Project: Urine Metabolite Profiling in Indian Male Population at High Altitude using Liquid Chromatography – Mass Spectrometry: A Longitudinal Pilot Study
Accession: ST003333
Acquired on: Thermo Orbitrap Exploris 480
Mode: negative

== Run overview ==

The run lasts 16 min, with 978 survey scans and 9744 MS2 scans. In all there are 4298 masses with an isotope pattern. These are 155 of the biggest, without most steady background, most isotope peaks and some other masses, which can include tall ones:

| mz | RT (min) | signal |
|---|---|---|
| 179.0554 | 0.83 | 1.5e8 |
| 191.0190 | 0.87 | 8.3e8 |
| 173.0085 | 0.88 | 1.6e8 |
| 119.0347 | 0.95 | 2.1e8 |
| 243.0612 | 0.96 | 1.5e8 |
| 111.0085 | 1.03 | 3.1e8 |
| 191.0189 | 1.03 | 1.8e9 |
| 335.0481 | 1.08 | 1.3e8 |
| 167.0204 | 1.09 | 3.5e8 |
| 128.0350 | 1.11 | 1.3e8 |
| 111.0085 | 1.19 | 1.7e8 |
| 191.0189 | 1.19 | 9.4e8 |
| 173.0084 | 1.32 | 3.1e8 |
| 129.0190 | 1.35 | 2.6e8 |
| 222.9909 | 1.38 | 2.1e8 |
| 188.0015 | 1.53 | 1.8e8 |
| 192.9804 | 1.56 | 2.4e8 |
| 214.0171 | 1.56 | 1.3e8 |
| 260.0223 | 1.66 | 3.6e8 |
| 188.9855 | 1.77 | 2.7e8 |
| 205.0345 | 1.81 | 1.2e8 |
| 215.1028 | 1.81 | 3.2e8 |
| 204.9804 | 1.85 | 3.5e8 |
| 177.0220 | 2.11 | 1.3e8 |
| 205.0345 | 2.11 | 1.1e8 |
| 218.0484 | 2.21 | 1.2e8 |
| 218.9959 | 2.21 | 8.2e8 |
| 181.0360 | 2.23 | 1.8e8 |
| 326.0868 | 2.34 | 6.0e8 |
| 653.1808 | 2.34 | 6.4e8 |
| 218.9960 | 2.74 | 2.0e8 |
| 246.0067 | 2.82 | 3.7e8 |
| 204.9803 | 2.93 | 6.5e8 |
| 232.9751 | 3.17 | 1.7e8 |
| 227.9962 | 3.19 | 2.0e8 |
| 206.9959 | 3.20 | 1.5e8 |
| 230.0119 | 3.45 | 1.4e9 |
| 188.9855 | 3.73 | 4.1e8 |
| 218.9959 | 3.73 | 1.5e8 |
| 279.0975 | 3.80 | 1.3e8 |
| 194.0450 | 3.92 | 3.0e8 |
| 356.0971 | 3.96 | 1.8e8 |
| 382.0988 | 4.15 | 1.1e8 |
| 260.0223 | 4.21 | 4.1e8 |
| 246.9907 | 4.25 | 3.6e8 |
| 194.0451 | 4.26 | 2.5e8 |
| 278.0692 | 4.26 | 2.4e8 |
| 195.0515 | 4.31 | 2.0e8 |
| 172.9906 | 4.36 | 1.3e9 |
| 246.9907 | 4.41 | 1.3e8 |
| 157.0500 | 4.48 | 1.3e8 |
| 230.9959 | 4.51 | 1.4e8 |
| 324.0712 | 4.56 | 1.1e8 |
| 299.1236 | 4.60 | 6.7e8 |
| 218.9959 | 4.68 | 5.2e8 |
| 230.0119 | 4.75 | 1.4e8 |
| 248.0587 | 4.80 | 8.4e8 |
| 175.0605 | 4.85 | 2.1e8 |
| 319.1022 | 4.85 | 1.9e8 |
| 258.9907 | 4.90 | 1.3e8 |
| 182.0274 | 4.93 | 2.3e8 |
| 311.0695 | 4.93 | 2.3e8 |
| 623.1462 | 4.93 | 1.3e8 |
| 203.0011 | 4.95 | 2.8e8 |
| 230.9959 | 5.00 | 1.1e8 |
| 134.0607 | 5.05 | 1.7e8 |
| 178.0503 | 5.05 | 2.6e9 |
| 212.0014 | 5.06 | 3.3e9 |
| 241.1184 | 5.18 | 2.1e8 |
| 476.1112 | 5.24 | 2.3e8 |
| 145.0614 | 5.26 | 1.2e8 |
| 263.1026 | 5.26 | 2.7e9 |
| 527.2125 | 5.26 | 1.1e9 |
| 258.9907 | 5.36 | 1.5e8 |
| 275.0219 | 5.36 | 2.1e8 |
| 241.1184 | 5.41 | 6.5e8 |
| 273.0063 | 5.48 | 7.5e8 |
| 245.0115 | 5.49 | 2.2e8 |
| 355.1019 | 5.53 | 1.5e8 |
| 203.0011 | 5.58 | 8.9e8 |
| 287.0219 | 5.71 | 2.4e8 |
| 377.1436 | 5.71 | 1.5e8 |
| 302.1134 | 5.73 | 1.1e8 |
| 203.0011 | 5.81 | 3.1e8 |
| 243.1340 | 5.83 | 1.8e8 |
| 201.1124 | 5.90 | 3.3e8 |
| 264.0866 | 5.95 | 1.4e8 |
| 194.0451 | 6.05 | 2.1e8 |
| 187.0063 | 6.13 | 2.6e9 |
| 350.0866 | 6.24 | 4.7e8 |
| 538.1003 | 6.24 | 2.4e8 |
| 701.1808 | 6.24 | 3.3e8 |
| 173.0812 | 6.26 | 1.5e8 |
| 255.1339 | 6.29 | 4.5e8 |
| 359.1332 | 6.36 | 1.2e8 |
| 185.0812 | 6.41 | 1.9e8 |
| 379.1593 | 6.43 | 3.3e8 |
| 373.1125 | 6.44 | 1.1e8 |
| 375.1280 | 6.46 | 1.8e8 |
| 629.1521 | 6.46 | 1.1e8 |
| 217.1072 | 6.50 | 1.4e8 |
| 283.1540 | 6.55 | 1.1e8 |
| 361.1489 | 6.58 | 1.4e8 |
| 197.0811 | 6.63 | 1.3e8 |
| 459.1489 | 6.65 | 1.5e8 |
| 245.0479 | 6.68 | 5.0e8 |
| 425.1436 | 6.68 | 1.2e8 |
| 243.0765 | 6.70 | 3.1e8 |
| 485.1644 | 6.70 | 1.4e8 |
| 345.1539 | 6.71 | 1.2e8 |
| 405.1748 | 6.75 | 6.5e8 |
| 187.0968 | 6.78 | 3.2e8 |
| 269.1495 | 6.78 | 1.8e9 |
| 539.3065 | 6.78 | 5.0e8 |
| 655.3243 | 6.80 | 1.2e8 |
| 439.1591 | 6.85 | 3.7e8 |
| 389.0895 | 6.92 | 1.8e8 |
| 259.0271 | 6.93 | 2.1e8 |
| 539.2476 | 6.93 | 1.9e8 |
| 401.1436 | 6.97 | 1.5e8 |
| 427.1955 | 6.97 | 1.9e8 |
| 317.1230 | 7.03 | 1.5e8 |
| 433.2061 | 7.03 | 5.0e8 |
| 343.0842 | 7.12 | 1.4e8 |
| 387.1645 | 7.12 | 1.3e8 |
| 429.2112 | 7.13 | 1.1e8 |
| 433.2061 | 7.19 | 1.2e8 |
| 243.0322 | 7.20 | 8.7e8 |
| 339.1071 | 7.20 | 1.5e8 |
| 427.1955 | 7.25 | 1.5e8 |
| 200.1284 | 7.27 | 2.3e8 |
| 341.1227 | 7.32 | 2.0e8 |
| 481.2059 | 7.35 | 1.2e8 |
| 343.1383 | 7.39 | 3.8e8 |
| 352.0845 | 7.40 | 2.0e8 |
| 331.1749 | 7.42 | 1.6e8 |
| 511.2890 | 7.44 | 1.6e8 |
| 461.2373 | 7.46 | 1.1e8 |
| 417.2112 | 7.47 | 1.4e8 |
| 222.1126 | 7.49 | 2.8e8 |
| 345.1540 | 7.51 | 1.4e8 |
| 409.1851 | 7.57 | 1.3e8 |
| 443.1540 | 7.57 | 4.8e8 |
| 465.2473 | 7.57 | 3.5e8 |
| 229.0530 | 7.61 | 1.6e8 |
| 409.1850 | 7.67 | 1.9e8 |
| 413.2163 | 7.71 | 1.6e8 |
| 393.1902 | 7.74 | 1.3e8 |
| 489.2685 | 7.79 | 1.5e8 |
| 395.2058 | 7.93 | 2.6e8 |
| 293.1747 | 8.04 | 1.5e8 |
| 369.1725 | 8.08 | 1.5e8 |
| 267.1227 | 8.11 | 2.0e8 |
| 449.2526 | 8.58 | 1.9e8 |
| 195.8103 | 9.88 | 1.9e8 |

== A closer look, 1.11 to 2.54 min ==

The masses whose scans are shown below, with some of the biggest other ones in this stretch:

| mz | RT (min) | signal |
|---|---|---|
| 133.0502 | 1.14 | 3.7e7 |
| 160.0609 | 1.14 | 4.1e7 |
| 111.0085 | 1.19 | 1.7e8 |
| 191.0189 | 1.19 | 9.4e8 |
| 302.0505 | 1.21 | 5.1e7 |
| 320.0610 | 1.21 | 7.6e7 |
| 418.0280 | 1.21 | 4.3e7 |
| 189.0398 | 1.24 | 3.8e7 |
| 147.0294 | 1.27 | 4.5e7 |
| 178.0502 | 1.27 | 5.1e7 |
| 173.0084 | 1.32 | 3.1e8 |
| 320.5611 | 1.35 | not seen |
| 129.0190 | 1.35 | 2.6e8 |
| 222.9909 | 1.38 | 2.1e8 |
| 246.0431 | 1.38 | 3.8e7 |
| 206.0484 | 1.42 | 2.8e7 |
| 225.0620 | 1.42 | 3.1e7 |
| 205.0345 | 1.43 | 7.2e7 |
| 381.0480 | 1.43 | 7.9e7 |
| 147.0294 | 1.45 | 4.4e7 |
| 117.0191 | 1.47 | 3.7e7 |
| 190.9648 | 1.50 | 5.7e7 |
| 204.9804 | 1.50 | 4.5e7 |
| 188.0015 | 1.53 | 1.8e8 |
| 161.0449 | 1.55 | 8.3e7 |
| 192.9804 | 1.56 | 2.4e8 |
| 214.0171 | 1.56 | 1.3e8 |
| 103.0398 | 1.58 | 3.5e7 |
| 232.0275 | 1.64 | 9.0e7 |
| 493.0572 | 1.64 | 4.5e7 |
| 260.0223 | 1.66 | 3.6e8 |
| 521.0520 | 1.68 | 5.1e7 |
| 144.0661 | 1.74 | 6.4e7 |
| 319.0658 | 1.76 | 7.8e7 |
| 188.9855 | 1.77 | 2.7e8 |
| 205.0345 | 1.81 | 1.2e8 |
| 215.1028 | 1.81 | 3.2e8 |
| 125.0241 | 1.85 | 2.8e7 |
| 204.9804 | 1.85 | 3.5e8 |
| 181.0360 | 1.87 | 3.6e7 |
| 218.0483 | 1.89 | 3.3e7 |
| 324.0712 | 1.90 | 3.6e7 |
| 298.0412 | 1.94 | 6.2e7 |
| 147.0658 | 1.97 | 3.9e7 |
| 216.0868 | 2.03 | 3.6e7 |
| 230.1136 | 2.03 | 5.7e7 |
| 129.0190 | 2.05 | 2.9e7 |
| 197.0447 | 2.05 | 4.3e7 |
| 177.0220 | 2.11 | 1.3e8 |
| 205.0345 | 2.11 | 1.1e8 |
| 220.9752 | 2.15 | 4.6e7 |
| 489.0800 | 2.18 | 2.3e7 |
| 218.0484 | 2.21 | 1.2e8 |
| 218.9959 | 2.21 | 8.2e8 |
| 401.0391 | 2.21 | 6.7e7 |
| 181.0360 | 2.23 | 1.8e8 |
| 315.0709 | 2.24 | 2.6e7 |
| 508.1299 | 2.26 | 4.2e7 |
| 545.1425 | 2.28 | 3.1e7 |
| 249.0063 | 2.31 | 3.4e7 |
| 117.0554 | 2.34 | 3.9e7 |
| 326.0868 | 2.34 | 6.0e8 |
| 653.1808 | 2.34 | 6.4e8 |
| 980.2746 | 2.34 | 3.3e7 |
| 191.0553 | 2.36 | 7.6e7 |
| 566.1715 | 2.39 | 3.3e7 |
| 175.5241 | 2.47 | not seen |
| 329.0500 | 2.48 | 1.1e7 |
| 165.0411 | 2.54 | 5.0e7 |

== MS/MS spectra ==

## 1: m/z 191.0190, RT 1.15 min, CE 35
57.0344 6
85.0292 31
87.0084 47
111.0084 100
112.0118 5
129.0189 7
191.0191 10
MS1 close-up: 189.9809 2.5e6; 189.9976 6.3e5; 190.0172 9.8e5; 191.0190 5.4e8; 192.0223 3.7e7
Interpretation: [M-H]- of Citric acid (C6H8O7); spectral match. O=C(O)CC(O)(CC(=O)O)C(=O)O. (Carboxylic acids and derivatives).
Fragment ions:
- m/z 57.0344 C3H5O-
- m/z 85.0292 C4H5O2-
- m/z 87.0084 C3H3O3-
- m/z 111.0084 C5H3O3-
- m/z 129.0189 C5H5O4-
- m/z 191.0191 C6H7O7- (precursor)

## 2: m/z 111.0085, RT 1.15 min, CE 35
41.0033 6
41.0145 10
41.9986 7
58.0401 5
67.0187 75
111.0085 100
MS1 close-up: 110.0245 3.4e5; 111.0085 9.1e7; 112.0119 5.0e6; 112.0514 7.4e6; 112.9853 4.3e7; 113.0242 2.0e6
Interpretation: Comes out with scan 1, whose fragments include this mass, so it may be a piece broken off in the ion source. Going by this scan only: Ion formula C5H3O3-; adduct and structure open. Possibly formed in the source. (p = 1.00).
Fragment ions:
- m/z 41.0033 C2HO-
- m/z 67.0187 C4H3O-
- m/z 111.0085 C5H3O3- (precursor)

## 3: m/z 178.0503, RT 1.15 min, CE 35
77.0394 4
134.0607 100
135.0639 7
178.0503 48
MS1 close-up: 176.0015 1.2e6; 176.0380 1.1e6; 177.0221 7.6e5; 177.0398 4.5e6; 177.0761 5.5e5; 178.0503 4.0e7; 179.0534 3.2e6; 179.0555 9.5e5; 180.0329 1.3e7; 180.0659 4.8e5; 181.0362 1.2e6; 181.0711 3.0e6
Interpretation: Ion formula C9H8NO3-; adduct and structure open. (p = 1.00).
Fragment ions:
- m/z 134.0607 C8H8NO-
- m/z 178.0503 C9H8NO3- (precursor)

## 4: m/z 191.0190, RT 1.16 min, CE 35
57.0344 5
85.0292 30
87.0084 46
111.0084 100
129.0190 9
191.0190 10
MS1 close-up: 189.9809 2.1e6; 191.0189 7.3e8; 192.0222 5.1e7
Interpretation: Putatively Citric acid (C6H8O7, [M-H]-): O=C(O)CC(O)(CC(=O)O)C(=O)O. Compound class: Organic acids and derivatives / Carboxylic acids and derivatives.
Fragment ions:
- m/z 57.0344 C3H5O-
- m/z 85.0292 C4H5O2-
- m/z 87.0084 C3H3O3-
- m/z 111.0084 C5H3O3-
- m/z 129.0190 C5H5O4-
- m/z 191.0190 C6H7O7- (precursor)

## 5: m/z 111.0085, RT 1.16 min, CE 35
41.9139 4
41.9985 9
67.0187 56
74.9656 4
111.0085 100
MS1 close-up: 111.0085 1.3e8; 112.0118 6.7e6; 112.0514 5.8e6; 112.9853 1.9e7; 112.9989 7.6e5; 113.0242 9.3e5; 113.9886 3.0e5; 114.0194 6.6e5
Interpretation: Elutes with scan 1, whose fragments include this mass, so it may be a piece formed before the scan. Without that clue: Ion formula C5H3O3-; adduct and structure open. Possibly formed in the source. (p = 1.00).
Fragment ions:
- m/z 67.0187 C4H3O-
- m/z 111.0085 C5H3O3- (precursor)

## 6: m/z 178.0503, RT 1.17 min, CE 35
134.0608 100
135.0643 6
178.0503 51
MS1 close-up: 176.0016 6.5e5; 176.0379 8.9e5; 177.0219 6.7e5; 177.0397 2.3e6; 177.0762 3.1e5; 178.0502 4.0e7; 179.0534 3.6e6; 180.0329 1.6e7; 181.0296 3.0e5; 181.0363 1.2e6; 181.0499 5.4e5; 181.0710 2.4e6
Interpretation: Ion formula C9H8NO3-; adduct and structure open. (p = 1.00).
Fragment ions:
- m/z 134.0608 C8H8NO-
- m/z 178.0503 C9H8NO3- (precursor)

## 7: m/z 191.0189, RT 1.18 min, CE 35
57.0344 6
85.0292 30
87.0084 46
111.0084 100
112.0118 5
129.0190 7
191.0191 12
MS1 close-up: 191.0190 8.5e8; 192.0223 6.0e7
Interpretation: Citric acid, C6H8O7, [M-H]-, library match (level 2). SMILES O=C(O)CC(O)(CC(=O)O)C(=O)O. Compound class: Organic acids and derivatives > Carboxylic acids and derivatives.
Fragment ions:
- m/z 57.0344 C3H5O-
- m/z 85.0292 C4H5O2-
- m/z 87.0084 C3H3O3-
- m/z 111.0084 C5H3O3-
- m/z 129.0190 C5H5O4-
- m/z 191.0191 C6H7O7- (precursor)

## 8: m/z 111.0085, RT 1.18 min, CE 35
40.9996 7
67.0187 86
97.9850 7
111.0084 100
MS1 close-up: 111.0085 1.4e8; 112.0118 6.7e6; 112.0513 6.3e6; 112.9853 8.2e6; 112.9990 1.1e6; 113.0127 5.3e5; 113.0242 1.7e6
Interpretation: Appears at about the same time as scan 1, whose fragments include this mass, so it may be a piece formed before the scan. Without that clue: Ion formula C5H3O3-; adduct and structure open. Possibly formed in the source. (p = 1.00).
Fragment ions:
- m/z 67.0187 C4H3O-
- m/z 111.0084 C5H3O3- (precursor)

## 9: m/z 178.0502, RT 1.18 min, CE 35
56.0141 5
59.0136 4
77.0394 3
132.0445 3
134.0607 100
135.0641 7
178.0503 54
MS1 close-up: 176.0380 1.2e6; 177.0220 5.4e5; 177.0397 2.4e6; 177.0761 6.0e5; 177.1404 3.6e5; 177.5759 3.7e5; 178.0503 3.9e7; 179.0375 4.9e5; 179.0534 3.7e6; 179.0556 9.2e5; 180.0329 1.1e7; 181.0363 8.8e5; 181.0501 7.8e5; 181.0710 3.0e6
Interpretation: Ion formula C9H8NO3-; adduct and structure open. (p = 1.00).
Fragment ions:
- m/z 56.0141 C2H2NO-
- m/z 134.0607 C8H8NO-
- m/z 178.0503 C9H8NO3- (precursor)

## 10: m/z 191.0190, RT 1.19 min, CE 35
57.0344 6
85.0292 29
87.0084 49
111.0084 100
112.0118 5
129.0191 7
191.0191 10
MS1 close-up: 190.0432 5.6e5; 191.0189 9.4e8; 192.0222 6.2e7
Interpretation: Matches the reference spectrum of Citric acid. Formula C6H8O7, ion [M-H]-, structure O=C(O)CC(O)(CC(=O)O)C(=O)O. Belongs to Organic acids and derivatives > Carboxylic acids and derivatives.
Fragment ions:
- m/z 57.0344 C3H5O-
- m/z 85.0292 C4H5O2-
- m/z 87.0084 C3H3O3-
- m/z 111.0084 C5H3O3-
- m/z 129.0191 C5H5O4-
- m/z 191.0191 C6H7O7- (precursor)

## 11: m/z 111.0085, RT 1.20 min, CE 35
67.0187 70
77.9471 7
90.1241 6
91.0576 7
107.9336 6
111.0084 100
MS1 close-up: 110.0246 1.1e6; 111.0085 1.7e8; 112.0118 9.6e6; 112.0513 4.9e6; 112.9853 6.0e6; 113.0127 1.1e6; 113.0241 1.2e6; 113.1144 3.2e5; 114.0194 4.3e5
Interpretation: Comes out with scan 1, whose fragments include this mass, so it may be a piece formed before the scan. Without that clue: Ion formula C5H3O3-; adduct and structure open. Possibly formed in the source. (p = 0.95).
Fragment ions:
- m/z 67.0187 C4H3O-
- m/z 111.0084 C5H3O3- (precursor)

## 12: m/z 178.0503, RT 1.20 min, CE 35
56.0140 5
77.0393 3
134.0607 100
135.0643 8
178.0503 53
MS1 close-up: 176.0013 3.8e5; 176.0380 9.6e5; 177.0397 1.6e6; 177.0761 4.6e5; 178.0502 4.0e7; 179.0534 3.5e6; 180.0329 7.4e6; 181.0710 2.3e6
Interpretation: Ion formula C9H8NO3-; adduct and structure open. (p = 1.00).
Fragment ions:
- m/z 56.0140 C2H2NO-
- m/z 134.0607 C8H8NO-
- m/z 178.0503 C9H8NO3- (precursor)

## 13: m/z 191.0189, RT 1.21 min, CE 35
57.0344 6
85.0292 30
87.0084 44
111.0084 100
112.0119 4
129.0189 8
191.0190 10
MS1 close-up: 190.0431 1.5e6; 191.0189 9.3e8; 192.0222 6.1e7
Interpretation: Citric acid, C6H8O7, [M-H]-, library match (level 2). SMILES OC(=O)CC(O)(CC(=O)O)C(=O)O.
Fragment ions:
- m/z 57.0344 C3H5O-
- m/z 85.0292 C4H5O2-
- m/z 87.0084 C3H3O3-
- m/z 111.0084 C5H3O3-
- m/z 129.0189 C5H5O4-
- m/z 191.0190 C6H7O7- (precursor)

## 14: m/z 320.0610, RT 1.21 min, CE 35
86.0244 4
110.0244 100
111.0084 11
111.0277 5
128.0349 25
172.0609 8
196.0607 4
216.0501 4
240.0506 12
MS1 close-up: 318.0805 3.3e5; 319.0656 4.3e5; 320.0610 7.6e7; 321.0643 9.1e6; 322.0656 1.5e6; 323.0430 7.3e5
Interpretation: Likely formula C11H15NO10 ([M-H]-, ion C11H14NO10-). (p = 1.00). Likely class: Carboxylic acids and derivatives.
Fragment ions:
- m/z 110.0244 C5H4NO2-
- m/z 111.0084 C5H3O3-
- m/z 128.0349 C5H6NO3-
- m/z 172.0609 C7H10NO4-
- m/z 196.0607 C9H10NO4-
- m/z 216.0501 C8H10NO6-
- m/z 240.0506 C10H10NO6-
Possible structures for C11H15NO10 [M-H]- (probability):
- O=C(O)CCC(NC(=O)CC(O)(CC(=O)O)C(=O)O)C(=O)O: 47%
- O=C(O)CCC(NC(=O)C(O)(CC(=O)O)CC(=O)O)C(=O)O: 30%
- something else: 23%

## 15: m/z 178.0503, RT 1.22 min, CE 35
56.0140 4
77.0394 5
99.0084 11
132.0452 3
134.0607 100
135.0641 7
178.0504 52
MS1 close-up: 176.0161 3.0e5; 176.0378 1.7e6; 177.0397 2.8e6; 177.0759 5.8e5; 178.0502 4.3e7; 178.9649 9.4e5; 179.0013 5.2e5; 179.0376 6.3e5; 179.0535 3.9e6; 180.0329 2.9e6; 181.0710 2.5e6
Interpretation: Ion formula C9H8NO3-; adduct and structure open. (p = 1.00).
Fragment ions:
- m/z 56.0140 C2H2NO-
- m/z 77.0394 C6H5-
- m/z 99.0084 C4H3O3-
- m/z 134.0607 C8H8NO-
- m/z 178.0504 C9H8NO3- (precursor)

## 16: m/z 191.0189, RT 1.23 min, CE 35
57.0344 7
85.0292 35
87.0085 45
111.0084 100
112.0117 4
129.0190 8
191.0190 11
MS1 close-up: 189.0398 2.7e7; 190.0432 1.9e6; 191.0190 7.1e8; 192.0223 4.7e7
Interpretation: Level 2: Citric acid | C6H8O7 | [M-H]- | O=C(O)CC(O)(CC(=O)O)C(=O)O. (Carboxylic acids and derivatives).
Fragment ions:
- m/z 57.0344 C3H5O-
- m/z 85.0292 C4H5O2-
- m/z 87.0085 C3H3O3-
- m/z 111.0084 C5H3O3-
- m/z 129.0190 C5H5O4-
- m/z 191.0190 C6H7O7- (precursor)

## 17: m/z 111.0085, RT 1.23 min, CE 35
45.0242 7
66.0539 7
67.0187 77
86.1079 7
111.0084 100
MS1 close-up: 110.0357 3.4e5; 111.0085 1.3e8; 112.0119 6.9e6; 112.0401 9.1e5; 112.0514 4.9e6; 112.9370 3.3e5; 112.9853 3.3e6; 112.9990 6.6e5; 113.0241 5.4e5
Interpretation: Appears at about the same time as scan 1, whose fragments include this mass, so it may be a piece broken off in the ion source. Without that clue: Ion formula C5H3O3-; adduct and structure open. Possibly formed in the source. (p = 1.00).
Fragment ions:
- m/z 67.0187 C4H3O-
- m/z 111.0084 C5H3O3- (precursor)

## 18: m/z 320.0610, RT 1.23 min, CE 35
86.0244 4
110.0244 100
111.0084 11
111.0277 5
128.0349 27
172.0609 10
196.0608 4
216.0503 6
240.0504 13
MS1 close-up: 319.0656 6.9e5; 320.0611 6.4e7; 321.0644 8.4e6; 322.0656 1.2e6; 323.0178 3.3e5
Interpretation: Likely formula C11H15NO10 ([M-H]-, ion C11H14NO10-). (p = 1.00). Likely class: Carboxylic acids and derivatives.
Fragment ions:
- m/z 110.0244 C5H4NO2-
- m/z 111.0084 C5H3O3-
- m/z 128.0349 C5H6NO3-
- m/z 172.0609 C7H10NO4-
- m/z 216.0503 C8H10NO6-
- m/z 240.0504 C10H10NO6-
Possible structures for C11H15NO10 [M-H]- (probability):
- O=C(O)CCC(NC(=O)CC(O)(CC(=O)O)C(=O)O)C(=O)O: 47%
- O=C(O)CCC(NC(=O)C(O)(CC(=O)O)CC(=O)O)C(=O)O: 30%
- something else: 23%

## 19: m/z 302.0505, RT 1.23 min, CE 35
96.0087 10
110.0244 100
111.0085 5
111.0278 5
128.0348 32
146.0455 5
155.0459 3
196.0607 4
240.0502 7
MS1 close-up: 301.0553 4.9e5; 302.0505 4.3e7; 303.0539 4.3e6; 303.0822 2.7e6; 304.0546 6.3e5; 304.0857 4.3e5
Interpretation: Likely formula C11H13NO9 ([M-H]-, ion C11H12NO9-). (p = 0.86). Likely class: Carboxylic acids and derivatives.
Fragment ions:
- m/z 96.0087 C4H2NO2-
- m/z 110.0244 C5H4NO2-
- m/z 111.0085 C5H3O3-
- m/z 128.0348 C5H6NO3-
- m/z 146.0455 C5H8NO4-
- m/z 196.0607 C9H10NO4-
- m/z 240.0502 C10H10NO6-
Possible structures for C11H13NO9 [M-H]- (probability):
- O=C(O)CCC(C(=O)O)N1C(=O)CC(O)(CC(=O)O)C1=O: 6%
- O=C(O)C=C(CC(=O)O)C(=O)NC(CCC(=O)O)C(=O)O (in silico): 4%
- O=C(O)CCC(NC(=O)CC1C(=O)OC1C(=O)O)C(=O)O (in silico): 4%
- O=C(O)CCC(NC(=O)C1CC(=O)OC1C(=O)O)C(=O)O (in silico): 3%
- something else: 83%

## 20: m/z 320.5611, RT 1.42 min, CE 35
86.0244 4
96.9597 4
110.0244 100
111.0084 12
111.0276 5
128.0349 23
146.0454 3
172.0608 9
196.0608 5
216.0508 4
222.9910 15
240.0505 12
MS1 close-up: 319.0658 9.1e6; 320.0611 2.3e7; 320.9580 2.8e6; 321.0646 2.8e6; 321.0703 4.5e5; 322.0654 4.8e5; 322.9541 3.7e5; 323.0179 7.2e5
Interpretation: Low-mass fragments fit 111.0084 C5H3O3-, 110.0244 C5H4NO2-.

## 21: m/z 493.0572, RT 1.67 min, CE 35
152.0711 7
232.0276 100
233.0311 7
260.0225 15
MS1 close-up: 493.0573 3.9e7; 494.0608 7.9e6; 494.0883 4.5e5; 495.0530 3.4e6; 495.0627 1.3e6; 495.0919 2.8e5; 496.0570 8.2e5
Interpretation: Candidate ion formulas, none certain: C17H21N2O11S2-, score 0.89. Top candidate: [M-H]- of C17H22N2O11S2. If C17H21N2O11S2-: assigned product ions: 260.0225 C9H10NO6S-, 232.0276 C8H10NO5S-, 152.0711 C8H10NO2-.

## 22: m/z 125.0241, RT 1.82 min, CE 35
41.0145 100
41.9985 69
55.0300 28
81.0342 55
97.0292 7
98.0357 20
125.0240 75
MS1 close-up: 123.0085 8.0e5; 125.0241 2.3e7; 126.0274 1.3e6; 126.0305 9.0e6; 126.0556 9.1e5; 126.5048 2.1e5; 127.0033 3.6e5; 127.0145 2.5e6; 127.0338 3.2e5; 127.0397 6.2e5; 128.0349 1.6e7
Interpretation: Ion formula C6H5O3-; adduct and structure open. Possibly formed in the source. Much of the strong signal is not assigned to this ion.

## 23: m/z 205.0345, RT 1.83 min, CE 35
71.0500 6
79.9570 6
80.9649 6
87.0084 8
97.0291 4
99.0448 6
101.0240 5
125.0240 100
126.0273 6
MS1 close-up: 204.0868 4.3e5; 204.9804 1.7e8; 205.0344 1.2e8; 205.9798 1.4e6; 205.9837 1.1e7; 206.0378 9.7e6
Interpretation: Tentatively 2-methylcitrate, CC(C(=O)O)C(O)(CC(=O)O)C(=O)O (C7H10O7, [M-H]-). (p = 0.69) Likely class: Carboxylic acids and derivatives. The spectrum may be mixed.
Fragment ions:
- m/z 71.0500 C4H7O-
- m/z 87.0084 C3H3O3-
- m/z 99.0448 C5H7O2-
- m/z 101.0240 C4H5O3-
- m/z 125.0240 C6H5O3-
Possible structures for C7H10O7 [M-H]- (probability):
- 2-methylcitrate, CC(C(=O)O)C(O)(CC(=O)O)C(=O)O: 69%
- 2-methylisocitrate, CC(O)(C(=O)O)C(CC(=O)O)C(=O)O: 4%
- Homocitric acid, O=C(O)CCC(O)(CC(=O)O)C(=O)O: 4%
- something else: 23%

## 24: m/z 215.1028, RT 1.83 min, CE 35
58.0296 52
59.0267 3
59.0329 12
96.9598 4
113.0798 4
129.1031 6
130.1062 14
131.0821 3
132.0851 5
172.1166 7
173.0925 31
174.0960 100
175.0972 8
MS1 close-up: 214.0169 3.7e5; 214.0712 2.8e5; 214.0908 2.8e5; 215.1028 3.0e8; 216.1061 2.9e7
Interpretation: Ion formula C9H15N2O4-; adduct and structure open. Much of the strong signal is not assigned to this ion.

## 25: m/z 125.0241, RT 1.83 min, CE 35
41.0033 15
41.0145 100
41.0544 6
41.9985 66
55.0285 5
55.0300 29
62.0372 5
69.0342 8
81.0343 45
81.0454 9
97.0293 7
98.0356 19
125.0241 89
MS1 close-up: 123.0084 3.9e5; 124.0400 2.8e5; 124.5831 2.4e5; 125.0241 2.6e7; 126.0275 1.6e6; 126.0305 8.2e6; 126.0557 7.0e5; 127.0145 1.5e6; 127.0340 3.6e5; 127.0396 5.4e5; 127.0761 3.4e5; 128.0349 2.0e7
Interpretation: Ion formula C6H5O3-; adduct and structure open. Possibly formed in the source. Much of the strong signal is not assigned to this ion.

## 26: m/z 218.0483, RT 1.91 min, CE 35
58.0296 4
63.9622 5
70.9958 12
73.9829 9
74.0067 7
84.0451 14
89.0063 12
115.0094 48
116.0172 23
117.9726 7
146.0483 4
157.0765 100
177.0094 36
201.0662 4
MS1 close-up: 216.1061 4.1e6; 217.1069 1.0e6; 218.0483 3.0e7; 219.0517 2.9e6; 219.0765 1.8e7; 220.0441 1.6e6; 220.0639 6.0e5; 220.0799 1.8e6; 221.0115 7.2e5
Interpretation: Likely formula C8H13NO4S ([M-H]-, ion C8H12NO4S-). (p = 0.99). Likely class: Carboxylic acids and derivatives.
Fragment ions:
- m/z 70.9958 C3H3S-
- m/z 74.0067 C2H4NS-
- m/z 84.0451 C4H6NO-
- m/z 89.0063 C3H5OS-
- m/z 116.0172 C4H6NOS-
Possible structures for C8H13NO4S [M-H]- (probability):
- N-acetylalliin, C=CCS(=O)CC(NC(C)=O)C(=O)O: 34%
- something else: 66%

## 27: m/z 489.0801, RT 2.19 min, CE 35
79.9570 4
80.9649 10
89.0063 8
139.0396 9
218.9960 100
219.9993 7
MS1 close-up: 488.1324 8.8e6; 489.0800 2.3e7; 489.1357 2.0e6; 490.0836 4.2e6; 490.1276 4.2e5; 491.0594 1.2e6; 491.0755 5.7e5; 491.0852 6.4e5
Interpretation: Candidate ion formulas, none certain: C18H21N2O12S-, score 0.68. Top candidate: [M-H]- of C18H22N2O12S. If C18H21N2O12S-: peaks explained: 218.9960 C7H7O6S-, 139.0396 C7H7O3-, 89.0063 C3H5OS-, 80.9649 HO3S-.

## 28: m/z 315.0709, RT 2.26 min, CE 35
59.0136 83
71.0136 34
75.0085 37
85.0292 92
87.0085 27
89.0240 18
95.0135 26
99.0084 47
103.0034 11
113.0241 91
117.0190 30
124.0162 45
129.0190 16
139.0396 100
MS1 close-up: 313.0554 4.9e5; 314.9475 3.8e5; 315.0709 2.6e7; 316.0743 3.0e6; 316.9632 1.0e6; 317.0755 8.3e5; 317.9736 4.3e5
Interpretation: [M-H]- of C13H16O9; a weak lead is COc1cccc(OC2OC(C(=O)O)C(O)C(O)C2O)c1O or something close to it. (p = 0.51). Likely class: Organooxygen compounds.
Fragment ions:
- m/z 59.0136 C2H3O2-
- m/z 71.0136 C3H3O2-
- m/z 75.0085 C2H3O3-
- m/z 85.0292 C4H5O2-
- m/z 87.0085 C3H3O3-
- m/z 89.0240 C3H5O3-
- m/z 95.0135 C5H3O2-
- m/z 99.0084 C4H3O3-
- m/z 103.0034 C3H3O4-
- m/z 113.0241 C5H5O3-
- m/z 117.0190 C4H5O4-
- m/z 124.0162 C6H4O3-•
- m/z 129.0190 C5H5O4-
- m/z 139.0396 C7H7O3-

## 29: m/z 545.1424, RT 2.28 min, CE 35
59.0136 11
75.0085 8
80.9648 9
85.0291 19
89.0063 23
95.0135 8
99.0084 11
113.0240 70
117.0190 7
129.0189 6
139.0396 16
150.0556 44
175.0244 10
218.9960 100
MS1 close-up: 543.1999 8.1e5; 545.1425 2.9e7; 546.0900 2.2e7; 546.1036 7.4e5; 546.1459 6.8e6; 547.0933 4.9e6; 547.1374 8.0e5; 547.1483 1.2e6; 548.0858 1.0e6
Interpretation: Low-mass fragments fit 139.0396 C7H7O3-, 129.0189 C5H5O4-, 117.0190 C4H5O4-, 113.0240 C5H5O3-, 99.0084 C4H3O3-, 95.0135 C5H3O2-, 85.0291 C4H5O2-, 75.0085 C2H3O3-, 59.0136 C2H3O2-. Possible markers: 113.0240 (hexuronic acid or hexose fragment). Candidate ion formulas, none certain: C22H29N2O12S-, score 0.41.

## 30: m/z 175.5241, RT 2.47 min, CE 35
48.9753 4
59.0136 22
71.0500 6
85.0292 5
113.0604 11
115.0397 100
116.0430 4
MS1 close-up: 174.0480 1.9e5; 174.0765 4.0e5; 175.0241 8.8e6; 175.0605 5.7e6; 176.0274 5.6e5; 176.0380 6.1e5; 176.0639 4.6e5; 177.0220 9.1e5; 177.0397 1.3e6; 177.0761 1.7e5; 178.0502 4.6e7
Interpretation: Unassigned.

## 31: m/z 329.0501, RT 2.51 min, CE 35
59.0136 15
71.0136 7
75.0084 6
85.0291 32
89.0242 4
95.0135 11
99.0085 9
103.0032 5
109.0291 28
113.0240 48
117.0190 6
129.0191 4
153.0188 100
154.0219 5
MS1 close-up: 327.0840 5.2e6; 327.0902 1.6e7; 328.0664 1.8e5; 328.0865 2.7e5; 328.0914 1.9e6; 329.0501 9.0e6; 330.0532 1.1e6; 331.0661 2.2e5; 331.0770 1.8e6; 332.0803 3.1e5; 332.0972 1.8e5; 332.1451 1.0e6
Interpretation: [M-H]- of C13H14O10; a weak lead is O=C(O)c1ccc(O)c(OC2OC(C(=O)O)C(O)C(O)C2O)c1 or something close to it. (p = 0.50).
Fragment ions:
- m/z 59.0136 C2H3O2-
- m/z 71.0136 C3H3O2-
- m/z 75.0084 C2H3O3-
- m/z 85.0291 C4H5O2-
- m/z 95.0135 C5H3O2-
- m/z 99.0085 C4H3O3-
- m/z 103.0032 C3H3O4-
- m/z 109.0291 C6H5O2-
- m/z 113.0240 C5H5O3-
- m/z 117.0190 C4H5O4-
- m/z 129.0191 C5H5O4-
- m/z 153.0188 C7H5O4-

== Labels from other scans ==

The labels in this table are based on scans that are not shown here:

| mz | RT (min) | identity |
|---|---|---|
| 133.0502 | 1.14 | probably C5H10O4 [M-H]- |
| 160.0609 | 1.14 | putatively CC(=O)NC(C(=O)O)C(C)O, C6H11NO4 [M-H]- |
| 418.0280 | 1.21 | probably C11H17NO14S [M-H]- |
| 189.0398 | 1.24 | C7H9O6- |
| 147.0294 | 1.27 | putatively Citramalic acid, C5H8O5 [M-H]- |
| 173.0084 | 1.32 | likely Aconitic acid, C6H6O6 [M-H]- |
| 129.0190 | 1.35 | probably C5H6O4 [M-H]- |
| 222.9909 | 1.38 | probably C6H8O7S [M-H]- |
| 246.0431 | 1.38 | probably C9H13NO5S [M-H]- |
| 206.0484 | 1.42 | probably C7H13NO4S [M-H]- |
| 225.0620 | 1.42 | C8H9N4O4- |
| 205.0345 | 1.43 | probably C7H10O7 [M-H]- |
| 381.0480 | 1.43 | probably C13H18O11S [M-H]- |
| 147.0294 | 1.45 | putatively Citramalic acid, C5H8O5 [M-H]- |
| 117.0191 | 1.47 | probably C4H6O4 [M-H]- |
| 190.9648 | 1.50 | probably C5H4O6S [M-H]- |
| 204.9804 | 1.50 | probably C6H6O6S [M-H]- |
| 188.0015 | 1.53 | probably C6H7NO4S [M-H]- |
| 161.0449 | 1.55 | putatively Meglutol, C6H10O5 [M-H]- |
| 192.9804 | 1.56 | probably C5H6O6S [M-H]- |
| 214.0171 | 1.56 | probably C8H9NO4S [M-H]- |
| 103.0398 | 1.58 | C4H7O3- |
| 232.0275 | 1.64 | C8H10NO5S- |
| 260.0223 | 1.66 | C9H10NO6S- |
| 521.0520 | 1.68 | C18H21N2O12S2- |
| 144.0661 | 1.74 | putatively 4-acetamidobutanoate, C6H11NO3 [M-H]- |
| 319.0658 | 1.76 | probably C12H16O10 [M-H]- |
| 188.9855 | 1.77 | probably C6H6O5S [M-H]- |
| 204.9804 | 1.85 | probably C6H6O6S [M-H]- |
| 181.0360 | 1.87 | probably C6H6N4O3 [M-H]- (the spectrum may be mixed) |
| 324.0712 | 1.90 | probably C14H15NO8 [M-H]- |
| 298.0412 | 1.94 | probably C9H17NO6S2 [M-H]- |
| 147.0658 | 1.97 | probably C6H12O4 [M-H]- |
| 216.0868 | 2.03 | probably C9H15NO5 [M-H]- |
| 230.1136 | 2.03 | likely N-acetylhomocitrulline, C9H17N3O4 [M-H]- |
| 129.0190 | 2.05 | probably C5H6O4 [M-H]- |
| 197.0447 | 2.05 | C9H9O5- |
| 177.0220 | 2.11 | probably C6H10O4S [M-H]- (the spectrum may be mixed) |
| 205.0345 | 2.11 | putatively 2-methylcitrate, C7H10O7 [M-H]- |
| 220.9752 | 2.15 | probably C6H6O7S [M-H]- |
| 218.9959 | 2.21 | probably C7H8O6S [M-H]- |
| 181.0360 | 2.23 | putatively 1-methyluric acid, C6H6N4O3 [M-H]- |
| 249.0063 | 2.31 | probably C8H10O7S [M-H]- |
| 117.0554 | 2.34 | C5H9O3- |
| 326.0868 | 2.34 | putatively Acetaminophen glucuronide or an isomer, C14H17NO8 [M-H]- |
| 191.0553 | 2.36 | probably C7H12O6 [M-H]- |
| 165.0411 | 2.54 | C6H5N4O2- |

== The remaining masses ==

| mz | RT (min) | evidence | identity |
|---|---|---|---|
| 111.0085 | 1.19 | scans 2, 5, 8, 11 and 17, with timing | C5H3O3-, probably an in-source fragment of the molecule that gives 191.0189 (putatively Citric acid) |
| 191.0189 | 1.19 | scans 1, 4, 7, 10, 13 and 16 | putatively Citric acid, C6H8O7 [M-H]- |
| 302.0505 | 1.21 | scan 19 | probably C11H13NO9 [M-H]- |
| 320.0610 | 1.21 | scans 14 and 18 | probably C11H15NO10 [M-H]- |
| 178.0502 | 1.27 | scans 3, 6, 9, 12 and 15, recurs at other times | C9H8NO3- (perhaps background, or a peak's tail) |
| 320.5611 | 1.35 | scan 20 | unknown |
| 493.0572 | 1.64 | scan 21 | unknown |
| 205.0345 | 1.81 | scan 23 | tentatively 2-methylcitrate, C7H10O7 [M-H]- (the spectrum may be mixed) |
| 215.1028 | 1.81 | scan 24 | probably C9H15N2O4- (the spectrum may be mixed) |
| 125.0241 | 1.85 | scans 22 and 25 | probably C6H5O3- (the spectrum may be mixed) |
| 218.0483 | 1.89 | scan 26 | probably C8H13NO4S [M-H]- |
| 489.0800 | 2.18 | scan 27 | unknown |
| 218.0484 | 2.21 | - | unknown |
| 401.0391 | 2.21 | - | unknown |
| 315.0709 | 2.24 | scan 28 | tentatively COc1cccc(OC2OC(C(=O)O)C(O)C(O)C2O)c1O or an isomer, C13H16O9 [M-H]- |
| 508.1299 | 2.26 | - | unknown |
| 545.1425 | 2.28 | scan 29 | unknown |
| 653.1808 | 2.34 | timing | probably [2M-H]- of the molecule that gives 326.0868 (putatively Acetaminophen glucuronide or an isomer) |
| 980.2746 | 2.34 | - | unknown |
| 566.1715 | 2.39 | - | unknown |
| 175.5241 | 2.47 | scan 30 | unknown |
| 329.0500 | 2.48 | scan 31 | tentatively O=C(O)c1ccc(O)c(OC2OC(C(=O)O)C(O)C(O)C2O)c1 or an isomer, C13H14O10 [M-H]- |

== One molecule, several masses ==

- At 1.19 min, 2 masses probably come from one molecule, putatively Citric acid (C6H8O7): 191.0189 [M-H]- and 111.0085 fragment.
- At 2.34 min, 2 masses probably come from one molecule, putatively Acetaminophen glucuronide or an isomer (C14H17NO8): 326.0868 [M-H]- and 653.1808 [2M-H]-.